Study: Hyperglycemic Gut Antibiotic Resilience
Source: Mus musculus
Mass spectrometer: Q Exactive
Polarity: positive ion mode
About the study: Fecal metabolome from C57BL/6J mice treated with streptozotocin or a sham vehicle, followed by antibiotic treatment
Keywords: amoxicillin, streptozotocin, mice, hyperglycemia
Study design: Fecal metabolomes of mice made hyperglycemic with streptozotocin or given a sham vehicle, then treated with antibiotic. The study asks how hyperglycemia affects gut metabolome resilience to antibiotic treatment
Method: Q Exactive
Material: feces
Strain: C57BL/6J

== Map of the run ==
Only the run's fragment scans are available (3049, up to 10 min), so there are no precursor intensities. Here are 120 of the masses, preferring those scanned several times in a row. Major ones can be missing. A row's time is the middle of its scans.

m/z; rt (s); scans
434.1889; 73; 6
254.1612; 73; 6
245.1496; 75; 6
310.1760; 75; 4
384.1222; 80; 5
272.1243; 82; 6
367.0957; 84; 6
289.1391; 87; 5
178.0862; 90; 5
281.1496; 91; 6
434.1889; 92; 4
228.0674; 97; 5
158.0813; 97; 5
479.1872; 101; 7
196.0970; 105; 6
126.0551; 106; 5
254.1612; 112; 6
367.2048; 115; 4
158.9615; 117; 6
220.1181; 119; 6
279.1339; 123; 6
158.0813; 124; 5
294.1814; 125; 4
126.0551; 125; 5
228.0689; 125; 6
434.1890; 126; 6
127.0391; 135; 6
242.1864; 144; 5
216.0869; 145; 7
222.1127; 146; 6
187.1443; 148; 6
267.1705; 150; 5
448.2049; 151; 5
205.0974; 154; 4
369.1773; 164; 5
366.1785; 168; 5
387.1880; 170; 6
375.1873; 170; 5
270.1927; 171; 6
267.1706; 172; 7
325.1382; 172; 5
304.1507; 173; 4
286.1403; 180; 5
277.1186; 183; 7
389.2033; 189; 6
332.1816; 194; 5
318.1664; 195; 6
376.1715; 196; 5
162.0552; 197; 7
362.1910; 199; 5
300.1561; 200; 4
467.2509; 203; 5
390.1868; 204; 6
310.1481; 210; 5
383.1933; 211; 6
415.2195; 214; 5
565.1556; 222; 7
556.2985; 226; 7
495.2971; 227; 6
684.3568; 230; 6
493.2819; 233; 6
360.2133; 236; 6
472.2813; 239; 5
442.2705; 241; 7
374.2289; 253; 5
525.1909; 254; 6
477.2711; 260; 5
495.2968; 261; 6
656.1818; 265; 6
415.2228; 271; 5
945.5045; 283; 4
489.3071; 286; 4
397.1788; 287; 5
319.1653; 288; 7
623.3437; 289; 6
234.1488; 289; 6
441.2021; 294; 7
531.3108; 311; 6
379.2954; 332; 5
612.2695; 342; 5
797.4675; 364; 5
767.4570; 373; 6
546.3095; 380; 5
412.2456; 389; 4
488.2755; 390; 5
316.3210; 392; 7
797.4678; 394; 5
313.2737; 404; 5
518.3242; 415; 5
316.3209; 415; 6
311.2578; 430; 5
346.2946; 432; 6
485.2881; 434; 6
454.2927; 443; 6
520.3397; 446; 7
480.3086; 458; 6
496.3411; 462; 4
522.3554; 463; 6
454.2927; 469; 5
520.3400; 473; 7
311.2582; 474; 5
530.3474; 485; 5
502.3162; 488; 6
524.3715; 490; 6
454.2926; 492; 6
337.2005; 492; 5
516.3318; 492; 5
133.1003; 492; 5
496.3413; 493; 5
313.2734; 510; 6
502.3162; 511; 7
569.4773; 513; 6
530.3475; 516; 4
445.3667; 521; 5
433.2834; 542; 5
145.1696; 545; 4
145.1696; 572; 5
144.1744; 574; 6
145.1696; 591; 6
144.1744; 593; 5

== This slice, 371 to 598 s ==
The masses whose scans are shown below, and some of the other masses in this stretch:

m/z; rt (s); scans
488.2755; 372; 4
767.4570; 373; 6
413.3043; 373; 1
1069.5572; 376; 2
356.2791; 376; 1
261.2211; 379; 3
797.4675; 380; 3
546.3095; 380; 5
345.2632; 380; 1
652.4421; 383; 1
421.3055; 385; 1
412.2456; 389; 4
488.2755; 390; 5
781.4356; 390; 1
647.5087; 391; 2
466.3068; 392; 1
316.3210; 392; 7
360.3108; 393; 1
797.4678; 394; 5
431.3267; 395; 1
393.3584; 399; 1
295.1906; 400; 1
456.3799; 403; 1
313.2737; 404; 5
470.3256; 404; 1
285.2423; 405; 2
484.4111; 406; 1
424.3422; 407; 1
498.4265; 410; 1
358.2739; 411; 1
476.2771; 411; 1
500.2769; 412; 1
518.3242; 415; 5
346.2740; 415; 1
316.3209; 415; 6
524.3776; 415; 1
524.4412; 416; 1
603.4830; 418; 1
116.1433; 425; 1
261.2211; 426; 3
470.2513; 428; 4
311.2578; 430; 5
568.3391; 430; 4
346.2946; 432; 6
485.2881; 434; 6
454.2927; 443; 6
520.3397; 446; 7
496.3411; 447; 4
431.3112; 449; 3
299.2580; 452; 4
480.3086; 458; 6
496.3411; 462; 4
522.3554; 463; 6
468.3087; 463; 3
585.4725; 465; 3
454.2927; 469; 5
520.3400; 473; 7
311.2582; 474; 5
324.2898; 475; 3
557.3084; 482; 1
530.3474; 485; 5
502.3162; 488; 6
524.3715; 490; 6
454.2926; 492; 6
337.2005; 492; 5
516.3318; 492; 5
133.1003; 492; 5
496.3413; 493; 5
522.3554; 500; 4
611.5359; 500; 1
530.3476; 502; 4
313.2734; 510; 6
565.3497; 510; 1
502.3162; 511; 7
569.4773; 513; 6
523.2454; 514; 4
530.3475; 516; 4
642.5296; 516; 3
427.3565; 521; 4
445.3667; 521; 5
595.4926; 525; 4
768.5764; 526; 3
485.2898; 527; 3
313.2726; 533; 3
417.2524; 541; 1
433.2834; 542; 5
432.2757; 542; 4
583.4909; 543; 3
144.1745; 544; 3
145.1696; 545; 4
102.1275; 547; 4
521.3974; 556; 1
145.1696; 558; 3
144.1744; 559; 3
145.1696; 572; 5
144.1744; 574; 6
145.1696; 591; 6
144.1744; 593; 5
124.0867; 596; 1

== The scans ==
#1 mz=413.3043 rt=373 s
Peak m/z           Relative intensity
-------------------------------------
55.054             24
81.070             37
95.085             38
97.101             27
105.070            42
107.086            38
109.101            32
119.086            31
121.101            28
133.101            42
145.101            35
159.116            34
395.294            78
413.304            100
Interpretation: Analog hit: 9-acetyl-17-hydroxy-10,14-dimethyl-20-oxahexacyclo[11.9.0.0<2,10>.0<4,9>.0<14, 19>.0<19,21>]docosane | CC(=O)C12CCCCC1CC1C3CC4OC45CC(O)CCC5(C)C3CCC12C | [M+H-H2O]+ | delta +44.0262 | +C2H4O. That gives C27H41O3+. The formula is firmer than the structure.
Annotated peaks: 413.304 precursor | 395.294 C27H39O2+ (loss of H2O) | 159.116 C12H15+ | 145.101 C11H13+ | 133.101 C10H13+ | 121.101 C9H13+ | 119.086 C9H11+ | 109.101 C8H13+ | 107.086 C8H11+ | 105.070 C8H9+ | 95.085 C7H11+ | 81.070 C6H9+

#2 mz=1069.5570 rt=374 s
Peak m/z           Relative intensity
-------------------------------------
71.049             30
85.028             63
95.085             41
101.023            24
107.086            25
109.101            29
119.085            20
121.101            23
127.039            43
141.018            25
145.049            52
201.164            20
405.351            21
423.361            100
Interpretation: Soyasaponin bg, CC1=C(O)C(=O)CC(OC2CC(C)(C)CC3C4=CCC5C6(C)CCC(OC7OC(C(=O)O)C(O)C(O)C7OC7OC(CO)C(O)C(O)C7OC7OC(C)C(O)C(O)C7O)C(C)(CO)C6CCC5(C)C4(C)CCC23C)O1 or a close isomer (C54H84O21, [M+H]+). Confidence 0.91.
Annotated peaks: 423.361 C30H47O+ | 405.351 C30H45+ | 201.164 C15H21+ | 145.049 C6H9O4+ | 141.018 C6H5O4+ | 127.039 C6H7O3+ | 121.101 C9H13+ | 119.085 C9H11+ | 109.101 C8H13+ | 107.086 C8H11+ | 101.023 C4H5O3+ | 95.085 C7H11+ | 85.028 C4H5O2+ | 71.049 C4H7O+
Structure candidates, most likely first: Soyasaponin bg, CC1=C(O)C(=O)CC(OC2CC(C)(C)CC3C4=CCC5C6(C)CCC(OC7OC(C(=O)O)C(O)C(O)C7OC7OC(CO)C(O)C(O)C7OC7OC(C)C(O)C(O)C7O)C(C)(CO)C6CCC5(C)C4(C)CCC23C)O1 as [M+H]+: 22% | Primulic acid, CC1OC(OC2C(OC3CCC4(C)C(CCC5(C)C4CC=C4C6CC(C)(C)CCC6(CO)C(O)CC45C)C3(C)C)OC(C(=O)O)C(OC3OC(COC4OC(CO)C(O)C(O)C4O)C(O)C(O)C3O)C2O)C(O)C(O)C1O as [M+H-2H2O]+: 3% | other: 75%

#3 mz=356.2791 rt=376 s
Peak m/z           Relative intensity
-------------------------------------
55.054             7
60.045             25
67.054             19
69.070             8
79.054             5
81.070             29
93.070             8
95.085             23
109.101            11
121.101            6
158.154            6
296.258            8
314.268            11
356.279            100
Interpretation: Ion formula C20H38NO4+; adduct and structure open. Confidence 1.00.
Annotated peaks: 356.279 precursor | 314.268 C18H36NO3+ (loss of C2H2O) | 296.258 C18H34NO2+ (loss of C2H4O2) | 158.154 C9H20NO+ (loss of C11H18O3) | 121.101 C9H13+ | 109.101 C8H13+ | 95.085 C7H11+ | 93.070 C7H9+ | 81.070 C6H9+ | 79.054 C6H7+ | 69.070 C5H9+ | 67.054 C5H7+ | 60.045 C2H6NO+ | 55.054 C4H7+

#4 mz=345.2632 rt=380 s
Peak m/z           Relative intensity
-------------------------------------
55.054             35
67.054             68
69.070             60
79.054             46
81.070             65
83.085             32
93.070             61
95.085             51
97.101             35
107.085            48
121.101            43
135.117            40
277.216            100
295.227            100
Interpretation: Ion C19H37O5+, likely [M+H]+ of C19H36O5; structure open. Confidence 0.98. Class: Fatty Acyls.
Annotated peaks: 295.227 C18H31O3+ | 277.216 C18H29O2+ | 135.117 C10H15+ | 121.101 C9H13+ | 107.085 C8H11+ | 97.101 C7H13+ | 95.085 C7H11+ | 93.070 C7H9+ | 83.085 C6H11+ | 81.070 C6H9+ | 79.054 C6H7+ | 69.070 C5H9+ | 67.054 C5H7+ | 55.054 C4H7+

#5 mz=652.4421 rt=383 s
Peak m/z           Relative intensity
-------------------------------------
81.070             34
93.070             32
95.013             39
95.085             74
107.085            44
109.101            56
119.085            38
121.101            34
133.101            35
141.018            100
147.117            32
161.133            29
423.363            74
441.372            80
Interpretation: Ion C36H62NO9+, likely [M+NH4]+ of C36H58O9; structure open. Confidence 0.95.
Annotated peaks: 441.372 C30H49O2+ | 423.363 C30H47O+ | 161.133 C12H17+ | 147.117 C11H15+ | 141.018 C6H5O4+ | 133.101 C10H13+ | 121.101 C9H13+ | 119.085 C9H11+ | 109.101 C8H13+ | 107.085 C8H11+ | 95.085 C7H11+ | 95.013 C5H3O2+ | 93.070 C7H9+ | 81.070 C6H9+

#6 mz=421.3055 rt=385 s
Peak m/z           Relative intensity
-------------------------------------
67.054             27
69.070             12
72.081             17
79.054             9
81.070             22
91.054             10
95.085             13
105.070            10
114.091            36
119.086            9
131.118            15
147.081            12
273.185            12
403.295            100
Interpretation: Ion C24H41N2O4+, likely [M+H]+ of C24H40N2O4; structure open. Confidence 0.80.
Annotated peaks: 403.295 C24H39N2O3+ (loss of H2O) | 273.185 C18H25O2+ (loss of C6H16N2O2) | 147.081 C10H11O+ | 131.118 C6H15N2O+ | 119.086 C9H11+ | 114.091 C6H12NO+ | 105.070 C8H9+ | 95.085 C7H11+ | 91.054 C7H7+ | 81.070 C6H9+ | 79.054 C6H7+ | 72.081 C4H10N+ | 69.070 C5H9+ | 67.054 C5H7+

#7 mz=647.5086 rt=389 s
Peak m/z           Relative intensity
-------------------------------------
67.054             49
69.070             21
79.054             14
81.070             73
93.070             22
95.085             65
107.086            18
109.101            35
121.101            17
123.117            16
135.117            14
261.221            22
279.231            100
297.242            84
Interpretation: Ion formula C36H71O9+; adduct and structure open. This ion alone may not settle the call. Confidence 0.94.
Annotated peaks: 297.242 C18H33O3+ | 279.231 C18H31O2+ | 261.221 C18H29O+ | 135.117 C10H15+ | 123.117 C9H15+ | 121.101 C9H13+ | 109.101 C8H13+ | 107.086 C8H11+ | 95.085 C7H11+ | 93.070 C7H9+ | 81.070 C6H9+ | 79.054 C6H7+ | 69.070 C5H9+ | 67.054 C5H7+

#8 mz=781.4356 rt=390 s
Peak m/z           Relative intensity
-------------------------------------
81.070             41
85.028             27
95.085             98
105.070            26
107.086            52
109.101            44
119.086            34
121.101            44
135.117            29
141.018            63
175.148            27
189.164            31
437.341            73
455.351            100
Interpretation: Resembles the [M+H]+ spectrum of Cauloside C (CC1(C)CCC2(C(=O)O)CCC3(C)C(=CCC4C5(C)CCC(OC6OCC(O)C(O)C6OC6OC(CO)C(O)C(O)C6O)C(C)(CO)C5CCC43C)C2C1, m/z 767.4576); the precursor differs by +O -H2. So [M+H]+ of C41H64O14. Most simply CH2 oxidized to a carbonyl, position undetermined. The formula is firmer than the structure.
Annotated peaks: 455.351 C30H47O3+ | 437.341 C30H45O2+ | 189.164 C14H21+ | 175.148 C13H19+ | 141.018 C6H5O4+ | 135.117 C10H15+ | 121.101 C9H13+ | 119.086 C9H11+ | 109.101 C8H13+ | 107.086 C8H11+ | 105.070 C8H9+ | 95.085 C7H11+ | 85.028 C4H5O2+ | 81.070 C6H9+

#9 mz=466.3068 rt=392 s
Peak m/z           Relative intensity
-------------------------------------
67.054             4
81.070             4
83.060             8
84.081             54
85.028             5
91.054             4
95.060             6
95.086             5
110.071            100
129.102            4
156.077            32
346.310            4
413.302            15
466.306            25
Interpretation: Ion C28H40N3O3+, likely [M+H]+ of C28H39N3O3; structure open. Confidence 0.82.
Annotated peaks: 466.306 precursor | 413.302 C25H39N3O2+• | 156.077 C6H10N3O2+ | 129.102 C6H13N2O+ | 110.071 C5H8N3+ | 95.086 C7H11+ | 95.060 C5H7N2+ | 91.054 C7H7+ | 85.028 C4H5O2+ | 84.081 C5H10N+ | 83.060 C4H7N2+ | 81.070 C6H9+ | 67.054 C5H7+

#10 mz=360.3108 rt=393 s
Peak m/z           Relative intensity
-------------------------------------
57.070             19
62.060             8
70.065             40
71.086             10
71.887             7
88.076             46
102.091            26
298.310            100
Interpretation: Ion formula C20H42NO4+; adduct and structure open. Confidence 0.98.
Annotated peaks: 298.310 C19H40NO+ (loss of CH2O3) | 71.086 C5H11+ | 57.070 C4H9+

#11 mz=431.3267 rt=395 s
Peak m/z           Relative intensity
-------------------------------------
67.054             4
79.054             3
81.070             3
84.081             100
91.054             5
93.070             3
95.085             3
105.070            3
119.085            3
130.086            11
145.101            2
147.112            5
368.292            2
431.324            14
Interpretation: Ion C26H43N2O3+, likely [M+H]+ of C26H42N2O3; structure open. Confidence 0.97.
Annotated peaks: 431.324 precursor | 147.112 C6H15N2O2+ | 130.086 C6H12NO2+ | 91.054 C7H7+ | 84.081 C5H10N+

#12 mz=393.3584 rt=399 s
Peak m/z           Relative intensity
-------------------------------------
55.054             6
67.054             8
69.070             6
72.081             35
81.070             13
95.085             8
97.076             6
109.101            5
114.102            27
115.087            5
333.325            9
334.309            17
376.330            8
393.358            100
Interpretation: Ion C23H45N4O+, likely [M+H]+ of C23H44N4O; structure open. Confidence 0.91.
Annotated peaks: 393.358 precursor | 334.309 C22H40NO+ (loss of CH5N3) | 333.325 C22H41N2+ (loss of CH4N2O) | 115.087 C5H11N2O+ | 114.102 C5H12N3+ | 109.101 C8H13+ | 97.076 C5H9N2+ | 95.085 C7H11+ | 81.070 C6H9+ | 72.081 C4H10N+ | 69.070 C5H9+ | 67.054 C5H7+ | 55.054 C4H7+

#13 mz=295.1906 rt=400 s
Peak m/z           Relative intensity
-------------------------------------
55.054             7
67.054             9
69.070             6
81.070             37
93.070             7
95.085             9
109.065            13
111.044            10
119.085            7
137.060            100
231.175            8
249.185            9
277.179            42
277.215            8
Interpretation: Ion formula C17H27O4+; adduct and structure open. Confidence 1.00.
Annotated peaks: 277.179 C17H25O3+ (loss of H2O) | 249.185 C16H25O2+ (loss of CH2O2) | 231.175 C16H23O+ (loss of CH2O2 + H2O) | 137.060 C8H9O2+ (loss of C9H18O2) | 119.085 C9H11+ (loss of C8H16O4) | 111.044 C6H7O2+ (loss of C11H20O2) | 109.065 C7H9O+ (loss of C10H18O3) | 95.085 C7H11+ | 93.070 C7H9+ | 81.070 C6H9+ | 69.070 C5H9+ | 67.054 C5H7+ | 55.054 C4H7+

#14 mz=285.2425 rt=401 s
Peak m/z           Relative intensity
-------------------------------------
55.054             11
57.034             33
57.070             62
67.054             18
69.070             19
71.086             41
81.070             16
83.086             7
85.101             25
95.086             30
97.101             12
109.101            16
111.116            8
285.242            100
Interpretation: Ion formula C17H33O3+; adduct and structure open. Confidence 1.00. Class: Glycerolipids.
Annotated peaks: 285.242 precursor | 111.116 C8H15+ (loss of C9H18O3) | 109.101 C8H13+ (loss of C9H20O3) | 97.101 C7H13+ (loss of C10H20O3) | 95.086 C7H11+ (loss of C10H22O3) | 85.101 C6H13+ | 83.086 C6H11+ | 81.070 C6H9+ | 71.086 C5H11+ | 69.070 C5H9+ | 67.054 C5H7+ | 57.070 C4H9+ | 57.034 C3H5O+ | 55.054 C4H7+

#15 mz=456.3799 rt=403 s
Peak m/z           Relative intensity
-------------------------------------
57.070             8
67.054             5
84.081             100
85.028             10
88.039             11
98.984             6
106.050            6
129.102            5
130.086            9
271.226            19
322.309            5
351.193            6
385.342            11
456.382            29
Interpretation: Ion C25H50N3O4+, likely [M+H]+ of C25H49N3O4; structure open. Confidence 0.97. Class: Carboxylic acids and derivatives.
Annotated peaks: 456.382 precursor | 385.342 C22H45N2O3+ (loss of C3H5NO) | 322.309 C21H40NO+ (loss of C4H10N2O3) | 271.226 C16H31O3+ (loss of C9H19N3O) | 130.086 C6H12NO2+ | 129.102 C6H13N2O+ | 106.050 C3H8NO3+ | 88.039 C3H6NO2+ | 85.028 C4H5O2+ | 84.081 C5H10N+ | 67.054 C5H7+ | 57.070 C4H9+

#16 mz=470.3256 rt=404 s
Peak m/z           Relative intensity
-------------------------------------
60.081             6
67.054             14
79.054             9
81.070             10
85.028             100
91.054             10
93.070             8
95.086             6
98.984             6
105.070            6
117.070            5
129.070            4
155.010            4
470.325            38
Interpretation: Ion formula C29H44NO4+; adduct and structure open. Confidence 0.99.
Annotated peaks: 470.325 precursor | 129.070 C10H9+ | 117.070 C9H9+ | 105.070 C8H9+ | 95.086 C7H11+ | 93.070 C7H9+ | 91.054 C7H7+ | 85.028 C4H5O2+ | 81.070 C6H9+ | 79.054 C6H7+ | 67.054 C5H7+ | 60.081 C3H10N+

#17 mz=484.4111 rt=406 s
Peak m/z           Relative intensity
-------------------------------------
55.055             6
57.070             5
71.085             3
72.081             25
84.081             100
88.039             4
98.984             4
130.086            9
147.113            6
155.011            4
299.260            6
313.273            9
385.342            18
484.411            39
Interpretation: Ion C27H54N3O4+, likely [M+H]+ of C27H53N3O4; structure open. Confidence 0.98. Class: Carboxylic acids and derivatives.
Annotated peaks: 484.411 precursor | 385.342 C22H45N2O3+ (loss of C5H9NO) | 313.273 C19H37O3+ (loss of C8H17N3O) | 147.113 C6H15N2O2+ | 130.086 C6H12NO2+ | 84.081 C5H10N+ | 72.081 C4H10N+ | 57.070 C4H9+ | 55.055 C4H7+

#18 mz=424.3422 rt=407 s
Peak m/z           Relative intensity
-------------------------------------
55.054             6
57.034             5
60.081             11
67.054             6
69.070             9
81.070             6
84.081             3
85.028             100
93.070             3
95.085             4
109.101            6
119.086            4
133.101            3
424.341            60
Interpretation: Ion formula C25H46NO4+; adduct and structure open. Confidence 1.00.
Annotated peaks: 424.341 precursor | 119.086 C9H11+ | 109.101 C8H13+ | 95.085 C7H11+ | 85.028 C4H5O2+ | 81.070 C6H9+ | 69.070 C5H9+ | 67.054 C5H7+ | 60.081 C3H10N+ | 57.034 C3H5O+ | 55.054 C4H7+

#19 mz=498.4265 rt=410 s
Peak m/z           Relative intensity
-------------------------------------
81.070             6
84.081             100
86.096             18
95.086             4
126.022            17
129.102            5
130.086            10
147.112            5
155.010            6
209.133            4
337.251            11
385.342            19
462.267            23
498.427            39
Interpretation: Ion C28H56N3O4+, likely [M+H]+ of C28H55N3O4; structure open. Confidence 0.98.
Annotated peaks: 498.427 precursor | 385.342 C22H45N2O3+ (loss of C6H11NO) | 209.133 C16H17+ | 147.112 C6H15N2O2+ | 130.086 C6H12NO2+ | 129.102 C6H13N2O+ | 95.086 C7H11+ | 86.096 C5H12N+ | 84.081 C5H10N+ | 81.070 C6H9+

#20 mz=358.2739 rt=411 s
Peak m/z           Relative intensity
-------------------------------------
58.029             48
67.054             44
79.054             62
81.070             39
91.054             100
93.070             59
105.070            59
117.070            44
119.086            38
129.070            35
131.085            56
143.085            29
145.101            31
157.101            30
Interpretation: Ion C23H36NO2+, likely [M+H]+ of C23H35NO2; structure open. Confidence 0.74.
Annotated peaks: 157.101 C12H13+ | 145.101 C11H13+ | 143.085 C11H11+ | 131.085 C10H11+ | 129.070 C10H9+ | 119.086 C9H11+ | 117.070 C9H9+ | 105.070 C8H9+ | 93.070 C7H9+ | 91.054 C7H7+ | 81.070 C6H9+ | 79.054 C6H7+ | 67.054 C5H7+ | 58.029 C2H4NO+

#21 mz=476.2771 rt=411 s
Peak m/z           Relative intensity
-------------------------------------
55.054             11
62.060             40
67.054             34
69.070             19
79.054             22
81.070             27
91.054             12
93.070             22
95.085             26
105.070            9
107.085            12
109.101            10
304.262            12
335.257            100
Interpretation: Fragments are those of a lysophosphatidylethanolamine. Mass fits LPE 18:3, C23H42NO7P, as [M+H]+.
Annotated peaks: 335.257 C21H35O3+ (loss of C2H8NO4P) | 304.262 C20H34NO+ (loss of C3H9O6P) | 109.101 C8H13+ | 107.085 C8H11+ | 105.070 C8H9+ | 95.085 C7H11+ | 93.070 C7H9+ | 91.054 C7H7+ | 81.070 C6H9+ | 79.054 C6H7+ | 69.070 C5H9+ | 67.054 C5H7+ | 62.060 C2H8NO+ | 55.054 C4H7+

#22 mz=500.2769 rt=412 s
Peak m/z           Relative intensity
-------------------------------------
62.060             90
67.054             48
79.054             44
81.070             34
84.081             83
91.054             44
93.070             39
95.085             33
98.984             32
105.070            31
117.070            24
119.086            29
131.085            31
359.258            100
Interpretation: [M+H]+ of LPE 20:5, C25H42NO7P (rule-based lipid annotation).
Annotated peaks: 359.258 C23H35O3+ (loss of C2H8NO4P) | 131.085 C10H11+ | 119.086 C9H11+ | 117.070 C9H9+ | 105.070 C8H9+ | 98.984 H4O4P+ | 95.085 C7H11+ | 93.070 C7H9+ | 91.054 C7H7+ | 84.081 C5H10N+ | 81.070 C6H9+ | 79.054 C6H7+ | 67.054 C5H7+ | 62.060 C2H8NO+

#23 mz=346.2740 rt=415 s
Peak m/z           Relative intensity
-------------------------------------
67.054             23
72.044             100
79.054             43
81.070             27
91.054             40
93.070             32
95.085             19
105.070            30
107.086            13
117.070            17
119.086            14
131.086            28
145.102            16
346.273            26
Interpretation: Ion formula C22H36NO2+; adduct and structure open. Confidence 1.00.
Annotated peaks: 346.273 precursor | 145.102 C11H13+ | 131.086 C10H11+ | 119.086 C9H11+ | 117.070 C9H9+ | 107.086 C8H11+ | 105.070 C8H9+ | 95.085 C7H11+ | 93.070 C7H9+ | 91.054 C7H7+ | 81.070 C6H9+ | 79.054 C6H7+ | 72.044 C3H6NO+ | 67.054 C5H7+

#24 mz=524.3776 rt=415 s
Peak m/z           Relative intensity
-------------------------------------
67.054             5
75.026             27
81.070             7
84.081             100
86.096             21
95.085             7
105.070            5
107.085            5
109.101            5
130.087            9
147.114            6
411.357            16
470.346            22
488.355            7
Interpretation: Formula candidates: C30H54NO4S+, score 0.65. The first would be C30H53NO4S as [M+H]+. Assuming C30H54NO4S+: fragment formulas: 488.355 C30H50NO2S+, 470.346 C30H48NOS+, 130.087 C6H12NO2+, 109.101 C8H13+, 107.085 C8H11+, 105.070 C8H9+, 95.085 C7H11+, 86.096 C5H12N+, 84.081 C5H10N+, 81.070 C6H9+, 75.026 C3H7S+, 67.054 C5H7+. Mass differences fit 3 H2O to 470.346.

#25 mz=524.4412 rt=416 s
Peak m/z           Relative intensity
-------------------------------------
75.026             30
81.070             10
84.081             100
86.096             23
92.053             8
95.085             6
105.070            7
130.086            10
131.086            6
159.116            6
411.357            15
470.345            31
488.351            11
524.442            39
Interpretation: Ion C30H58N3O4+, likely [M+H]+ of C30H57N3O4; structure open. This scan alone may not settle the call. Confidence 0.84.
Annotated peaks: 524.442 precursor | 411.357 C24H47N2O3+ (loss of C6H11NO) | 159.116 C12H15+ | 131.086 C10H11+ | 130.086 C6H12NO2+ | 105.070 C8H9+ | 95.085 C7H11+ | 86.096 C5H12N+ | 84.081 C5H10N+ | 81.070 C6H9+

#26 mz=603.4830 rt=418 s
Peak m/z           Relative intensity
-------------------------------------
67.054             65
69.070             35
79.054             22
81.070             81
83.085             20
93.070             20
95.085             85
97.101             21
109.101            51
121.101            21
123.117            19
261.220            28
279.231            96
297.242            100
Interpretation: Ion C34H67O8+, likely [M+H]+ of C34H66O8; structure open. Confidence 0.91. Class: Fatty Acyls.
Annotated peaks: 297.242 C18H33O3+ | 279.231 C18H31O2+ | 261.220 C18H29O+ | 123.117 C9H15+ | 121.101 C9H13+ | 109.101 C8H13+ | 97.101 C7H13+ | 95.085 C7H11+ | 93.070 C7H9+ | 83.085 C6H11+ | 81.070 C6H9+ | 79.054 C6H7+ | 69.070 C5H9+ | 67.054 C5H7+

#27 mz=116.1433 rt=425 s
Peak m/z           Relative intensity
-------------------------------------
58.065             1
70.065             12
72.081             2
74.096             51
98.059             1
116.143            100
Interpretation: Ion C7H18N+, likely [M+H]+ of C7H17N; structure open. Confidence 0.89.
Annotated peaks: 116.143 precursor | 74.096 C4H12N+ (loss of C3H6)
Structure candidates for C7H17N [M+H]+, most likely first: Butylisopropylamine, CCCCNC(C)C: 17% | methanidyl(dipropyl)azanium, [CH2-][NH+](CCC)CCC: 3% | other: 80%

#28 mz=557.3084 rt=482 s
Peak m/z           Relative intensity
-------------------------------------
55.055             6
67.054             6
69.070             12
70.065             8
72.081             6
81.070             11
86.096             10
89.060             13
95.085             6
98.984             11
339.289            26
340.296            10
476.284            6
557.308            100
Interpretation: Low-mass fragments fit 95.085 C7H11+, 89.060 C4H9O2+, 86.096 C5H12N+, 81.070 C6H9+, 72.081 C4H10N+, 70.065 C4H8N+, 69.070 C5H9+, 67.054 C5H7+, 55.055 C4H7+. Commonly read as 89.060 (polyethylene glycol unit), 86.096 (leucine or isoleucine immonium), 70.065 (proline immonium), though other structures fit.

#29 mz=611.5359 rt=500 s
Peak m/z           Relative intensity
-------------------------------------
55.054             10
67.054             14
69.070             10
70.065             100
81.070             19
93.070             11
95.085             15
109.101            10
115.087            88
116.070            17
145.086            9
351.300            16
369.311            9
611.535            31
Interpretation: Ion C36H71N2O5+, likely [M+H]+ of C36H70N2O5; structure open. This scan alone may not settle the call. Confidence 0.84.
Annotated peaks: 611.535 precursor | 369.311 C21H41N2O3+ | 351.300 C21H39N2O2+ | 145.086 C7H13O3+ | 116.070 C5H10NO2+ | 115.087 C5H11N2O+ | 109.101 C8H13+ | 95.085 C7H11+ | 93.070 C7H9+ | 81.070 C6H9+ | 70.065 C4H8N+ | 69.070 C5H9+ | 67.054 C5H7+ | 55.054 C4H7+

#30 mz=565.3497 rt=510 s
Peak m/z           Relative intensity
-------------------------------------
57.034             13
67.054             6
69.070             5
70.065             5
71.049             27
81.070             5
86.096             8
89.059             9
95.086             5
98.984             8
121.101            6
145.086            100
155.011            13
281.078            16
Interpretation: Ion formula probably C28H54O9P+.
Annotated peaks: 281.078 C10H18O7P+ | 155.011 C3H8O5P+ | 145.086 C7H13O3+ | 121.101 C9H13+ | 98.984 H4O4P+ | 95.086 C7H11+ | 89.059 C4H9O2+ | 81.070 C6H9+ | 71.049 C4H7O+ | 69.070 C5H9+ | 67.054 C5H7+ | 57.034 C3H5O+

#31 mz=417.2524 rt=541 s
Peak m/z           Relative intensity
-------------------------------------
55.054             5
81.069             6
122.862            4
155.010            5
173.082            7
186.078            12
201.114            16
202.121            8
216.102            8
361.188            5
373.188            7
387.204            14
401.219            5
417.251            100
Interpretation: Mass differences fit C4H8 to 361.188. Low-mass fragments fit 173.082 C9H9N4+, 81.069 C6H9+, 55.054 C4H7+.

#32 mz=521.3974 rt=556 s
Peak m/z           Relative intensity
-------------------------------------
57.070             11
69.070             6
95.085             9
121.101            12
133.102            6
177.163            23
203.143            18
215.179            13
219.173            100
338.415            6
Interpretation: Formula candidates: C35H53O3+, score 0.25. Low-mass fragments fit 121.101 C9H13+, 95.085 C7H11+, 69.070 C5H9+, 57.070 C4H9+.

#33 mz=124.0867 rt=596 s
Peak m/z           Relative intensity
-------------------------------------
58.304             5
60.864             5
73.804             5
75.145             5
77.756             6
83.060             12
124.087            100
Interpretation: Ion formula C6H10N3+; adduct and structure open. This scan alone may not settle the call.

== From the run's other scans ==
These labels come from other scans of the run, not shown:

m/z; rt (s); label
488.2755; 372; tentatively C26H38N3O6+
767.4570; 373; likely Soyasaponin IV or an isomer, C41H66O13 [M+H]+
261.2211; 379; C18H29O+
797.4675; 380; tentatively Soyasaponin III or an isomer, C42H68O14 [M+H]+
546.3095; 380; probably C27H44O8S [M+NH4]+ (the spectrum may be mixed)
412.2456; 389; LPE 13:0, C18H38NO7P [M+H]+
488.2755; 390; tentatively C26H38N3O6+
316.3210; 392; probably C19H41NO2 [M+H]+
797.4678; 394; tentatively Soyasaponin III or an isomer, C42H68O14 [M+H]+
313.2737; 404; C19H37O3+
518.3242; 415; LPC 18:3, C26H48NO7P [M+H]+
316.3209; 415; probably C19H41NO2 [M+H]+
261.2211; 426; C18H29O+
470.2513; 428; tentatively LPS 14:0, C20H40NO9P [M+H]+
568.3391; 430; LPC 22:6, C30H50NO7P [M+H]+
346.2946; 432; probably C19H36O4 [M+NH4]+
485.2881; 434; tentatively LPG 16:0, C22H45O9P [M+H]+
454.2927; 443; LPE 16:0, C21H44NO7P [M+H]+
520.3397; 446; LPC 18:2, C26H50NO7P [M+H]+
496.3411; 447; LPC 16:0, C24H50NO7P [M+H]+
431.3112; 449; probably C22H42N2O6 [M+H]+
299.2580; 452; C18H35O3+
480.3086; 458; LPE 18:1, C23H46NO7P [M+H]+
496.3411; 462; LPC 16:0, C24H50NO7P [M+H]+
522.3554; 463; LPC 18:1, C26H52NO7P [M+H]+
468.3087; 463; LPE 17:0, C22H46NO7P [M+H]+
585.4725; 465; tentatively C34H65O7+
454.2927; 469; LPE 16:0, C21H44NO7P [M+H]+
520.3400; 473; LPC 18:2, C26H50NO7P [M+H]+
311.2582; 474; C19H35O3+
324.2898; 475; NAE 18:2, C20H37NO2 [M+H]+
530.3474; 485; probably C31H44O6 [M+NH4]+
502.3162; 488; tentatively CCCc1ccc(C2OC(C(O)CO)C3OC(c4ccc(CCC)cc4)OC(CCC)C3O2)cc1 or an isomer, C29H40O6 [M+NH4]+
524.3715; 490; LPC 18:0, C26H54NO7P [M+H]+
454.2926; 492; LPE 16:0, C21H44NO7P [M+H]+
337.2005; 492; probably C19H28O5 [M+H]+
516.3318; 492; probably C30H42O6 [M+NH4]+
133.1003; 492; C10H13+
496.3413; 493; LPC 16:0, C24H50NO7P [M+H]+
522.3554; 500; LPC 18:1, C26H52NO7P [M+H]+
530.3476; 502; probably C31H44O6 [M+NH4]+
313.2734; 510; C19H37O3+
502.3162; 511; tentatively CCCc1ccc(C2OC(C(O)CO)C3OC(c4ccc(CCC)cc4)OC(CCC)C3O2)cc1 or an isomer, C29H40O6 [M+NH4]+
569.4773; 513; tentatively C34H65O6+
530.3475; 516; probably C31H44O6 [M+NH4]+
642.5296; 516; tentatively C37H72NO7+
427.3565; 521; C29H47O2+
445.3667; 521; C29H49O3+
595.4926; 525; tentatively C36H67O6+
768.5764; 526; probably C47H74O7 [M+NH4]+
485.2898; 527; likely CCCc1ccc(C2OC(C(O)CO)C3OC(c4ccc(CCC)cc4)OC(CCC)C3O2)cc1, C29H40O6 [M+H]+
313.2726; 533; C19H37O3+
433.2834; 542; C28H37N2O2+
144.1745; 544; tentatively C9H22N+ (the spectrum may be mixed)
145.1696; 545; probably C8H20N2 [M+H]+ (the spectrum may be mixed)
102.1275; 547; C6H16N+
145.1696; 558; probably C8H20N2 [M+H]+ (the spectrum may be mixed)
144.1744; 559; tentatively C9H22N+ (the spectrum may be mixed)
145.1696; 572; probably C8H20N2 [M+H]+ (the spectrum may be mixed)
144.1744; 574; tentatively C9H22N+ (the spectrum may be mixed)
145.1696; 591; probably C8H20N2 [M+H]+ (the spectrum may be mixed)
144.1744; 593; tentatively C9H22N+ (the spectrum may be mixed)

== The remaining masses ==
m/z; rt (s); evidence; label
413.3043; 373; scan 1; C27H41O3+
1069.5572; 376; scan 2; Soyasaponin bg or an isomer, C54H84O21 [M+H]+
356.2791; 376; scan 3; C20H38NO4+
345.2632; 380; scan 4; probably C19H36O5 [M+H]+
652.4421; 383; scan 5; probably C36H58O9 [M+NH4]+
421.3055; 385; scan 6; probably C24H40N2O4 [M+H]+
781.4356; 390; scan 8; probably C41H64O14 [M+H]+
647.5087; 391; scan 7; probably C36H71O9+
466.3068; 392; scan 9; probably C28H39N3O3 [M+H]+
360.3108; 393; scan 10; C20H42NO4+
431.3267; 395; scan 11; probably C26H42N2O3 [M+H]+
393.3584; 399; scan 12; probably C23H44N4O [M+H]+
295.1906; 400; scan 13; C17H27O4+
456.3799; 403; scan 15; probably C25H49N3O4 [M+H]+
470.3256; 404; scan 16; C29H44NO4+
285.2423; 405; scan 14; C17H33O3+
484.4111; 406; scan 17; probably C27H53N3O4 [M+H]+
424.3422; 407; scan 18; C25H46NO4+
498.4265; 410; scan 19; probably C28H55N3O4 [M+H]+
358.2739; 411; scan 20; probably C23H35NO2 [M+H]+
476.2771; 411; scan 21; LPE 18:3, C23H42NO7P [M+H]+
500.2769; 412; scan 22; LPE 20:5, C25H42NO7P [M+H]+
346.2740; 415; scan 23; C22H36NO2+
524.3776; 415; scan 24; unassigned
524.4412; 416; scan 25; probably C30H57N3O4 [M+H]+
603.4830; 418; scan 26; probably C34H66O8 [M+H]+
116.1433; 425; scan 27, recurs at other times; probably C7H17N [M+H]+ (perhaps background, or a peak's tail)
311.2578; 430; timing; probably [M+H-H2O]+ of the molecule that gives 346.2946 (C19H36O4)
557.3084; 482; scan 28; unassigned
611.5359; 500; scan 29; probably C36H70N2O5 [M+H]+
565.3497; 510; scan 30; tentatively C28H54O9P+
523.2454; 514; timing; probably [M+K]+ of the molecule that gives 502.3162 (C29H40O6)
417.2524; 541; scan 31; unassigned
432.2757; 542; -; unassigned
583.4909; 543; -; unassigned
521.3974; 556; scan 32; unassigned
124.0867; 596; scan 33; probably C6H10N3+

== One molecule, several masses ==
- At 432 s, 2 masses probably come from one molecule, C19H36O4: 346.2946 [M+NH4]+ and 311.2578 [M+H-H2O]+.
- At 511 s, 2 masses probably come from one molecule, tentatively CCCc1ccc(C2OC(C(O)CO)C3OC(c4ccc(CCC)cc4)OC(CCC)C3O2)cc1 or an isomer (C29H40O6): 502.3162 [M+NH4]+ and 523.2454 [M+K]+.